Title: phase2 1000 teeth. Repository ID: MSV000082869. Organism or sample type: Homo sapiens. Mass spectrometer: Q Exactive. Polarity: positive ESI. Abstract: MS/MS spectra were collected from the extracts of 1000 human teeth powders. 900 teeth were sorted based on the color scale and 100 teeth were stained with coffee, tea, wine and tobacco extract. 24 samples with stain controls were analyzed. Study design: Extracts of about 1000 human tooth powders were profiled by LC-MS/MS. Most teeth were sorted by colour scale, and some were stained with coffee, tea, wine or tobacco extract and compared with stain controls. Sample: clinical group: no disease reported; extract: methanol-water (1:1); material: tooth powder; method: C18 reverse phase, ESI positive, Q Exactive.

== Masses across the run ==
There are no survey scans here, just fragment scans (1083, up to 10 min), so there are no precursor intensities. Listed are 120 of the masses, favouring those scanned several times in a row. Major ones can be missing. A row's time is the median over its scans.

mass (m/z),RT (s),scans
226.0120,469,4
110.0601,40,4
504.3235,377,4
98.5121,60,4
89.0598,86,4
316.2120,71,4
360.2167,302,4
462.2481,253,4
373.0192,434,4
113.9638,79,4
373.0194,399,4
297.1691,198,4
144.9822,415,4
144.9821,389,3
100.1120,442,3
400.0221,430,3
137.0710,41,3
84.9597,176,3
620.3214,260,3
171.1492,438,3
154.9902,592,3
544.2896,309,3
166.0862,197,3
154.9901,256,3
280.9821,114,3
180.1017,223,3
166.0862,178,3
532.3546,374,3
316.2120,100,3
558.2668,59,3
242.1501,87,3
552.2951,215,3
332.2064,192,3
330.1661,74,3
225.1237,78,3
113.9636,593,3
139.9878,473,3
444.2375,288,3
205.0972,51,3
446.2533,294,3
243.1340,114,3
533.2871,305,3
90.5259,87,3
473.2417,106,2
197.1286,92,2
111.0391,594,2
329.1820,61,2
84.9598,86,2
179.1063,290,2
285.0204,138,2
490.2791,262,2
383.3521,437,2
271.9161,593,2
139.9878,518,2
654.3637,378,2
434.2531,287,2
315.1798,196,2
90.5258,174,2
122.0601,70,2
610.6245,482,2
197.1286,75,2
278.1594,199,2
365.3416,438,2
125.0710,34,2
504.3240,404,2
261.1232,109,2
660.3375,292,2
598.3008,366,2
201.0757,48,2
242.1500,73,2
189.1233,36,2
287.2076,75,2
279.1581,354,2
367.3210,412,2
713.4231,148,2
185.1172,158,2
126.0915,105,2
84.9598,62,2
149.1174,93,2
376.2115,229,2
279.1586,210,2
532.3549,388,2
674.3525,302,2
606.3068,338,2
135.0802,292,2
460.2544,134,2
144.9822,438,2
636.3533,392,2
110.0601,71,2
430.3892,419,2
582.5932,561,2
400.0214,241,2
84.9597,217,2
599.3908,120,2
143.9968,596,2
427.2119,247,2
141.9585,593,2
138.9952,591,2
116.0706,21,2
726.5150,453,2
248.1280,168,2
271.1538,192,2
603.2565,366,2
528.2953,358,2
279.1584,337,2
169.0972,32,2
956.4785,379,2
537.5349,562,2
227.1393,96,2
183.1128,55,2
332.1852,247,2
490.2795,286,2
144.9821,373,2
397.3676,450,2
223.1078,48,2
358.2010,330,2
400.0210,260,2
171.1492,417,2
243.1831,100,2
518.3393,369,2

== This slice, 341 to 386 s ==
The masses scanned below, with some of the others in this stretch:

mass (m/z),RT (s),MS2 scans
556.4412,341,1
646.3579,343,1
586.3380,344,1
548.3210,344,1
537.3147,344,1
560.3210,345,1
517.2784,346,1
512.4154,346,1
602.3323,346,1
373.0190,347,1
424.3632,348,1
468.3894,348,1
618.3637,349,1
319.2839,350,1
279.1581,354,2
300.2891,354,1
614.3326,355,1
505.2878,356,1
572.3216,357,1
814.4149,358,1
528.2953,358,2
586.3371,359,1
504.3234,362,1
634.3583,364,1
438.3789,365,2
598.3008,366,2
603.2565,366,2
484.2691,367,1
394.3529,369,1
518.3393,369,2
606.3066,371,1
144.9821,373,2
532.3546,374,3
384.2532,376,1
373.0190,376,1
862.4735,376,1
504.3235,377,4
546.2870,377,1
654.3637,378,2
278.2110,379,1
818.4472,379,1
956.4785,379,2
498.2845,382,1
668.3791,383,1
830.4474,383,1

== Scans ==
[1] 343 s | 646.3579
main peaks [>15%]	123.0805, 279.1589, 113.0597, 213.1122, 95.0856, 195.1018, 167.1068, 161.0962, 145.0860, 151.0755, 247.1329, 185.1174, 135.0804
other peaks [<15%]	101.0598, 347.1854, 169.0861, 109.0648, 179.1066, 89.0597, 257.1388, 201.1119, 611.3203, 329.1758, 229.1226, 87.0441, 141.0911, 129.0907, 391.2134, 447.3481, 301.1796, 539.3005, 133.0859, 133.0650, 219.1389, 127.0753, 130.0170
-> Best ion formula, uncertain: C35H52NO10+.
Annotated peaks:
- 95.0856 C7H11+
- 101.0598 C5H9O2+
- 109.0648 C7H9O+
- 113.0597 C6H9O2+
- 123.0805 C8H11O+
- 135.0804 C9H11O+
- 145.0860 C7H13O3+
- 151.0755 C9H11O2+
- 161.0962 C11H13O+
- 167.1068 C10H15O2+
- 169.0861 C9H13O3+
- 179.1066 C11H15O2+
- 185.1174 C10H17O3+
- 195.1018 C11H15O3+
- 201.1119 C10H17O4+
- 213.1122 C11H17O4+
- 247.1329 C15H19O3+
- 257.1388 C13H21O5+
- 279.1589 C16H23O4+
- 329.1758 C20H25O4+
- 347.1854 C20H27O5+
- 611.3203 C35H47O9+ loss of H2O + NH3

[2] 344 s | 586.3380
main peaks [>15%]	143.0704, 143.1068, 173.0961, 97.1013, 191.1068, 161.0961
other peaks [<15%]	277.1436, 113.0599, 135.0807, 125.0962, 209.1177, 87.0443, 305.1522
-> Ion C33H48NO8+, likely [M+NH4]+ of C33H44O8; structure open.
Annotated peaks:
- 97.1013 C7H13+
- 113.0599 C6H9O2+
- 125.0962 C8H13O+
- 135.0807 C9H11O+
- 143.0704 C7H11O3+
- 143.1068 C8H15O2+
- 161.0961 C11H13O+
- 173.0961 C12H13O+
- 191.1068 C12H15O2+
- 209.1177 C12H17O3+
- 277.1436 C16H21O4+

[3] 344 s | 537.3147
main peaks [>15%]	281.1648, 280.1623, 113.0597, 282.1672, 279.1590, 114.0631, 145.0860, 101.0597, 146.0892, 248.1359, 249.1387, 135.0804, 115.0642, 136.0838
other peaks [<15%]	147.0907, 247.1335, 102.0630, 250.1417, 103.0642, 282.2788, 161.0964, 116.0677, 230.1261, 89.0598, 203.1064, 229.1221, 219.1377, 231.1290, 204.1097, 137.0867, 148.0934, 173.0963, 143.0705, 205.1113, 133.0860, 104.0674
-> By mass alone: 145.0860 C7H13O3+, 113.0597 C6H9O2+, 101.0597 C5H9O2+.

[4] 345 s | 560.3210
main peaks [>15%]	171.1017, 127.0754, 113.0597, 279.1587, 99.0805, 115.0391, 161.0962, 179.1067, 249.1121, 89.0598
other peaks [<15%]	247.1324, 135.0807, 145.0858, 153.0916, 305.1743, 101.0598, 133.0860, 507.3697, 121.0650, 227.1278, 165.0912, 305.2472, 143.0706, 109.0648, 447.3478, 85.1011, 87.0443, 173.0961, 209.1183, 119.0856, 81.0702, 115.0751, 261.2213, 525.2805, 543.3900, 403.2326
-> Ion C31H46NO8+, likely [M+NH4]+ of C31H42O8; structure open. Likely class: Benzene and substituted derivatives.
Annotated peaks:
- 99.0805 C6H11O+
- 101.0598 C5H9O2+
- 113.0597 C6H9O2+
- 115.0391 C5H7O3+
- 121.0650 C8H9O+
- 127.0754 C7H11O2+
- 135.0807 C9H11O+
- 145.0858 C7H13O3+
- 153.0916 C9H13O2+
- 161.0962 C11H13O+
- 165.0912 C10H13O2+
- 171.1017 C9H15O3+
- 179.1067 C11H15O2+
- 227.1278 C12H19O4+
- 247.1324 C15H19O3+
- 249.1121 C14H17O4+
- 279.1587 C16H23O4+
- 305.1743 C18H25O4+
- 305.2472 C20H33O2+

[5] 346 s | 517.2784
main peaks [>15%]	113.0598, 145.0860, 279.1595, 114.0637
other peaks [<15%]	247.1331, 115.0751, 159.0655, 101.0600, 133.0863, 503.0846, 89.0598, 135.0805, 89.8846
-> Ion formula C29H41O8+; adduct and structure open. This ion alone may not settle the call.
Annotated peaks:
- 101.0600 C5H9O2+
- 113.0598 C6H9O2+
- 115.0751 C6H11O2+
- 145.0860 C7H13O3+
- 159.0655 C7H11O4+
- 247.1331 C15H19O3+
- 279.1595 C16H23O4+

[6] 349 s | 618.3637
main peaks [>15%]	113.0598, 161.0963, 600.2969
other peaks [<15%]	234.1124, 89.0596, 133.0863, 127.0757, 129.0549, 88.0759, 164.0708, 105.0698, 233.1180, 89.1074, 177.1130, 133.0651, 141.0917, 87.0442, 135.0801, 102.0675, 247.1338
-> Tentative formulas, best first: C34H52NO9+ 0.50. Under C34H52NO9+: assigned product ions: 234.1124 C13H16NO3+, 161.0963 C11H13O+, 127.0757 C7H11O2+, 113.0598 C6H9O2+.

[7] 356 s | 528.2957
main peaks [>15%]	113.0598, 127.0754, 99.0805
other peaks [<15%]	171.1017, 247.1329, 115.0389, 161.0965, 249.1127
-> Ion C30H42NO7+, likely [M+NH4]+ of C30H38O7; structure open. Likely class: Benzene and substituted derivatives.
Annotated peaks:
- 99.0805 C6H11O+
- 113.0598 C6H9O2+
- 127.0754 C7H11O2+
- 171.1017 C9H15O3+
- 247.1329 C15H19O3+

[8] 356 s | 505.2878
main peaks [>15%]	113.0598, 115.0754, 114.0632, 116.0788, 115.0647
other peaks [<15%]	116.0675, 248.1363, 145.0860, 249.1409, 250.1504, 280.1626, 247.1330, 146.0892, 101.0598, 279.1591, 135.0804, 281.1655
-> By mass alone: 115.0754 C6H11O2+, 113.0598 C6H9O2+.

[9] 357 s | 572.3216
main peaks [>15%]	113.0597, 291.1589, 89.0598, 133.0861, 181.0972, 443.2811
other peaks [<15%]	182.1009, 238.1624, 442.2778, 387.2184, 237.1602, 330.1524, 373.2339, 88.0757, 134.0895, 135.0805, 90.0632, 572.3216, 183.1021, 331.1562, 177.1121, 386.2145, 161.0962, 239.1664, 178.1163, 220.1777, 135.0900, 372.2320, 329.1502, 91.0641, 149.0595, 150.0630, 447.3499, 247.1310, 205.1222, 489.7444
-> Ion C32H46NO8+, likely [M+NH4]+ of C32H42O8; structure open.
Annotated peaks:
- 113.0597 C6H9O2+
- 135.0805 C9H11O+
- 161.0962 C11H13O+
- 291.1589 C17H23O4+
- 387.2184 C23H31O5+
- 442.2778 C23H40NO7+
- 443.2811 C27H39O5+
- 572.3216 precursor

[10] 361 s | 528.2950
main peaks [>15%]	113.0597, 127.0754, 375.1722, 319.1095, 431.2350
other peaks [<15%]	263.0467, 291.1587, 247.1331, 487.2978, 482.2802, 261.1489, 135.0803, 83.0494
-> Ion C30H42NO7+, likely [M+NH4]+ of C30H38O7; structure open.
Annotated peaks:
- 113.0597 C6H9O2+
- 127.0754 C7H11O2+
- 247.1331 C15H19O3+
- 291.1587 C17H23O4+

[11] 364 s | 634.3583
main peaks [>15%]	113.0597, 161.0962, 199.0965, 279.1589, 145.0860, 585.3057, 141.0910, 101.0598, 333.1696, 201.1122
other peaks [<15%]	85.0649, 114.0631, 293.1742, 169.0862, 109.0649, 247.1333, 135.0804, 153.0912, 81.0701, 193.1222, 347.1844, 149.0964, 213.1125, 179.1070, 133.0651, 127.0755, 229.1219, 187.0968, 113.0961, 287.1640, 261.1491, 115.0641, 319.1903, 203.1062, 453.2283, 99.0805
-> Ion C34H52NO10+, likely [M+NH4]+ of C34H48O10; structure open.
Annotated peaks:
- 81.0701 C6H9+
- 85.0649 C5H9O+
- 101.0598 C5H9O2+
- 109.0649 C7H9O+
- 113.0597 C6H9O2+
- 135.0804 C9H11O+
- 141.0910 C8H13O2+
- 145.0860 C7H13O3+
- 149.0964 C10H13O+
- 153.0912 C9H13O2+
- 161.0962 C11H13O+
- 169.0862 C9H13O3+
- 193.1222 C12H17O2+
- 199.0965 C10H15O4+
- 201.1122 C10H17O4+
- 247.1333 C15H19O3+
- 279.1589 C16H23O4+
- 293.1742 C17H25O4+
- 333.1696 C19H25O5+
- 347.1844 C20H27O5+
- 585.3057 C33H45O9+

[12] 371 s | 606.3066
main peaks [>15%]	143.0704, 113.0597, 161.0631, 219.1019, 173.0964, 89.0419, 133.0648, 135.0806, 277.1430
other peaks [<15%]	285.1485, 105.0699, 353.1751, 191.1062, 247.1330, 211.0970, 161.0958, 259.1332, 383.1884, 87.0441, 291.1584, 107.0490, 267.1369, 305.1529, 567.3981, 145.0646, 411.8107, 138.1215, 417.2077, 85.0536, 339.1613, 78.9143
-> Best ion formula, uncertain: C35H44NO8+.
Annotated peaks:
- 105.0699 C8H9+
- 113.0597 C6H9O2+
- 133.0648 C9H9O+
- 135.0806 C9H11O+
- 143.0704 C7H11O3+
- 161.0958 C11H13O+
- 173.0964 C12H13O+
- 191.1062 C12H15O2+
- 211.0970 C11H15O4+
- 219.1019 C13H15O3+
- 247.1330 C15H19O3+
- 259.1332 C16H19O3+
- 277.1430 C16H21O4+
- 285.1485 C18H21O3+
- 353.1751 C22H25O4+

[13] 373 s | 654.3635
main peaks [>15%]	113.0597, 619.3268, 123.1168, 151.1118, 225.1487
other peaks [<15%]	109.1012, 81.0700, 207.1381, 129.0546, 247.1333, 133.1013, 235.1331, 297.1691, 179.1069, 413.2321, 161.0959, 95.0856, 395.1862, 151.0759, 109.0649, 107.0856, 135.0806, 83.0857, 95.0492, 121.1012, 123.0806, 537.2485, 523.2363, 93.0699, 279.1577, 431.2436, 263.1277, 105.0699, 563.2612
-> Ion C37H52NO9+, likely [M+NH4]+ of C37H48O9; structure open.
Annotated peaks:
- 81.0700 C6H9+
- 109.1012 C8H13+
- 113.0597 C6H9O2+
- 123.1168 C9H15+
- 129.0546 C6H9O3+
- 133.1013 C10H13+
- 151.1118 C10H15O+
- 207.1381 C13H19O2+
- 225.1487 C13H21O3+
- 235.1331 C14H19O3+
- 247.1333 C15H19O3+
- 619.3268 C37H47O8+ loss of H2O + NH3

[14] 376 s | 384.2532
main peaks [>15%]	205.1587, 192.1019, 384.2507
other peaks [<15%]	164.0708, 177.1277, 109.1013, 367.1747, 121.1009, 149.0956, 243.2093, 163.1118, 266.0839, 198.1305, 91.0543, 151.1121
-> Ion C24H34NO3+, likely [M+H]+ of C24H33NO3; structure open.
Annotated peaks:
- 164.0708 C9H10NO2+
- 177.1277 C12H17O+
- 192.1019 C11H14NO2+
- 205.1587 C14H21O+
- 384.2507 precursor

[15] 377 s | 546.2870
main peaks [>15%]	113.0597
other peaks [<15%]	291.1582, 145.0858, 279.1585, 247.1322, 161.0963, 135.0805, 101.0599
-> Tentative formulas, best first: C24H45NNaO11+ 0.18. By mass alone: 113.0597 C6H9O2+.

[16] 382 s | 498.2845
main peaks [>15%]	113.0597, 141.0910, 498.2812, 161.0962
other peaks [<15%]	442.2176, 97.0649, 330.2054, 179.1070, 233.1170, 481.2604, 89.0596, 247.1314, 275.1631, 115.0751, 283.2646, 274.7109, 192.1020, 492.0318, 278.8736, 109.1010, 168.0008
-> Ion C29H40NO6+, likely [M+NH4]+ of C29H36O6; structure open. Likely class: Benzene and substituted derivatives.
Annotated peaks:
- 97.0649 C6H9O+
- 113.0597 C6H9O2+
- 141.0910 C8H13O2+
- 161.0962 C11H13O+
- 330.2054 C20H28NO3+
- 498.2812 precursor

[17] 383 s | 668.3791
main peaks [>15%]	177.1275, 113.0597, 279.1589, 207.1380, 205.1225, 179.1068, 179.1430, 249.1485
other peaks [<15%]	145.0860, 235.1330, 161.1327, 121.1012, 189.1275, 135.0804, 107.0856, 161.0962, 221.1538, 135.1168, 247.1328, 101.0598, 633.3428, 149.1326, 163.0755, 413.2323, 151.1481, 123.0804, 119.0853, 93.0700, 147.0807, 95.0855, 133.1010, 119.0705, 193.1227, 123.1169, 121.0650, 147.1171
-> Tentative formulas, best first: C38H54NO9+ 0.51. Top candidate: [M+H]+ of C38H53NO9. Under C38H54NO9+: fragments: 633.3428 C38H49O8+, 413.2323 C25H33O5+, 279.1589 C16H23O4+, 249.1485 C15H21O3+, 247.1328 C15H19O3+, 235.1330 C14H19O3+, 221.1538 C14H21O2+, 207.1380 C13H19O2+, 205.1225 C13H17O2+, 189.1275 C13H17O+, 179.1430 C12H19O+, 179.1068 C11H15O2+, 177.1275 C12H17O+, 163.0755 C10H11O2+, 161.1327 C12H17+, 161.0962 C11H13O+, 149.1326 C11H17+, 145.0860 C7H13O3+, 135.1168 C10H15+, 135.0804 C9H11O+, 121.1012 C9H13+, 113.0597 C6H9O2+, 107.0856 C8H11+, 101.0598 C5H9O2+.

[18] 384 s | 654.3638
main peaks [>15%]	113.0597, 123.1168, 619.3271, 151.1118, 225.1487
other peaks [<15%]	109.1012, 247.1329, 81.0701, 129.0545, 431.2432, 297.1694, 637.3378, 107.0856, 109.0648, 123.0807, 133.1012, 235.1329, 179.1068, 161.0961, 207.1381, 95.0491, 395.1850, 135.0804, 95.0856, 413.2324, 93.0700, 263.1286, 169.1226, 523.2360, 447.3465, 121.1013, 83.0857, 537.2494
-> Ion C37H52NO9+, likely [M+NH4]+ of C37H48O9; structure open.
Annotated peaks:
- 81.0701 C6H9+
- 107.0856 C8H11+
- 109.0648 C7H9O+
- 109.1012 C8H13+
- 113.0597 C6H9O2+
- 123.0807 C8H11O+
- 123.1168 C9H15+
- 129.0545 C6H9O3+
- 151.1118 C10H15O+
- 225.1487 C13H21O3+
- 247.1329 C15H19O3+
- 297.1694 C16H25O5+
- 431.2432 C25H35O6+
- 619.3271 C37H47O8+ loss of H2O + NH3
- 637.3378 C37H49O9+ loss of NH3

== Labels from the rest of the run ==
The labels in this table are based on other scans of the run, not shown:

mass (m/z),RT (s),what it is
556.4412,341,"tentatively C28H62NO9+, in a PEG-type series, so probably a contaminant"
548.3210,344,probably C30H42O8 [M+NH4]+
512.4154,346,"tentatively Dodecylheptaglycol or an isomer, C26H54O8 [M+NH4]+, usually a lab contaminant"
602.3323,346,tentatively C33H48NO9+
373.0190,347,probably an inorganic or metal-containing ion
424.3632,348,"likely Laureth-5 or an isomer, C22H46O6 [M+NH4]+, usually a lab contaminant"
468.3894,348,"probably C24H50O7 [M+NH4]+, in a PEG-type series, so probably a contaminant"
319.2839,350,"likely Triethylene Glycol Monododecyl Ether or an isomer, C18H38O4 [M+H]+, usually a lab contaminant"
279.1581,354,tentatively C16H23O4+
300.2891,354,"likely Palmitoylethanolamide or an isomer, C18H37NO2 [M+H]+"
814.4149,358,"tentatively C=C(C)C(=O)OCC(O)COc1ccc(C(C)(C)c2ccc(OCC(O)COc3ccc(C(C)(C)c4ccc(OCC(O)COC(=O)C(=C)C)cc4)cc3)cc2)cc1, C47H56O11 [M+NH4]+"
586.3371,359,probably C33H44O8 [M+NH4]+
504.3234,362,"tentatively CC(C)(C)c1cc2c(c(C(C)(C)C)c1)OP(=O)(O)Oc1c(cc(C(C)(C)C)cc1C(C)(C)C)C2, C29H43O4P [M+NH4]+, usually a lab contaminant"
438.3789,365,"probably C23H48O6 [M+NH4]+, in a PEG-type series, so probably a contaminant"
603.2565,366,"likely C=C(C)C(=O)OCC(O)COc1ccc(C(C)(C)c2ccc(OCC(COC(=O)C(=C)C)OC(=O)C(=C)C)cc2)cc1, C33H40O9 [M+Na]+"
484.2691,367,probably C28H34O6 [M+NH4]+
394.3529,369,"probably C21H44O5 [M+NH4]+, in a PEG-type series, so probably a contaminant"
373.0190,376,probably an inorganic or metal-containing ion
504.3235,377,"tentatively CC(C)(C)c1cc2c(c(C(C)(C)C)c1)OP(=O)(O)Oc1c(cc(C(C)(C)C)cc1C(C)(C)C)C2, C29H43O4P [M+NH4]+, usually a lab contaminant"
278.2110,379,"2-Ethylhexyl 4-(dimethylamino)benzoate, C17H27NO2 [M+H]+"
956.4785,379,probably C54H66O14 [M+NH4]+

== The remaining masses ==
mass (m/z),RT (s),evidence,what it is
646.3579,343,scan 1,tentatively C35H52NO10+
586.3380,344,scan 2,probably C33H44O8 [M+NH4]+
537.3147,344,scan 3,unlabelled
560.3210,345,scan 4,probably C31H42O8 [M+NH4]+
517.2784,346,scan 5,probably C29H41O8+
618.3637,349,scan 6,unlabelled
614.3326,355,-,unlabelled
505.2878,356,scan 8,unlabelled
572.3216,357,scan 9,probably C32H42O8 [M+NH4]+
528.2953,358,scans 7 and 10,probably C30H38O7 [M+NH4]+
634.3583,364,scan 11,probably C34H48O10 [M+NH4]+
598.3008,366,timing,probably [M+NH4]+ of the molecule that gives 603.2565 (C33H40O9)
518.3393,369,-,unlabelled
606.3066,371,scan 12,tentatively C35H44NO8+
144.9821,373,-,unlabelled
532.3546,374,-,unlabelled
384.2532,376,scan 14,probably C24H33NO3 [M+H]+
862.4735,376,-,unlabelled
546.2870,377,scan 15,unlabelled
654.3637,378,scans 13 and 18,probably C37H48O9 [M+NH4]+
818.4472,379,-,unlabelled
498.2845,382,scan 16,probably C29H36O6 [M+NH4]+
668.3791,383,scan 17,unlabelled
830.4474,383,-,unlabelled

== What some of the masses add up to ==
- At 366 s, 2 masses probably come from one molecule, likely C=C(C)C(=O)OCC(O)COc1ccc(C(C)(C)c2ccc(OCC(COC(=O)C(=C)C)OC(=O)C(=C)C)cc2)cc1 (C33H40O9): 603.2565 [M+Na]+ and 598.3008 [M+NH4]+.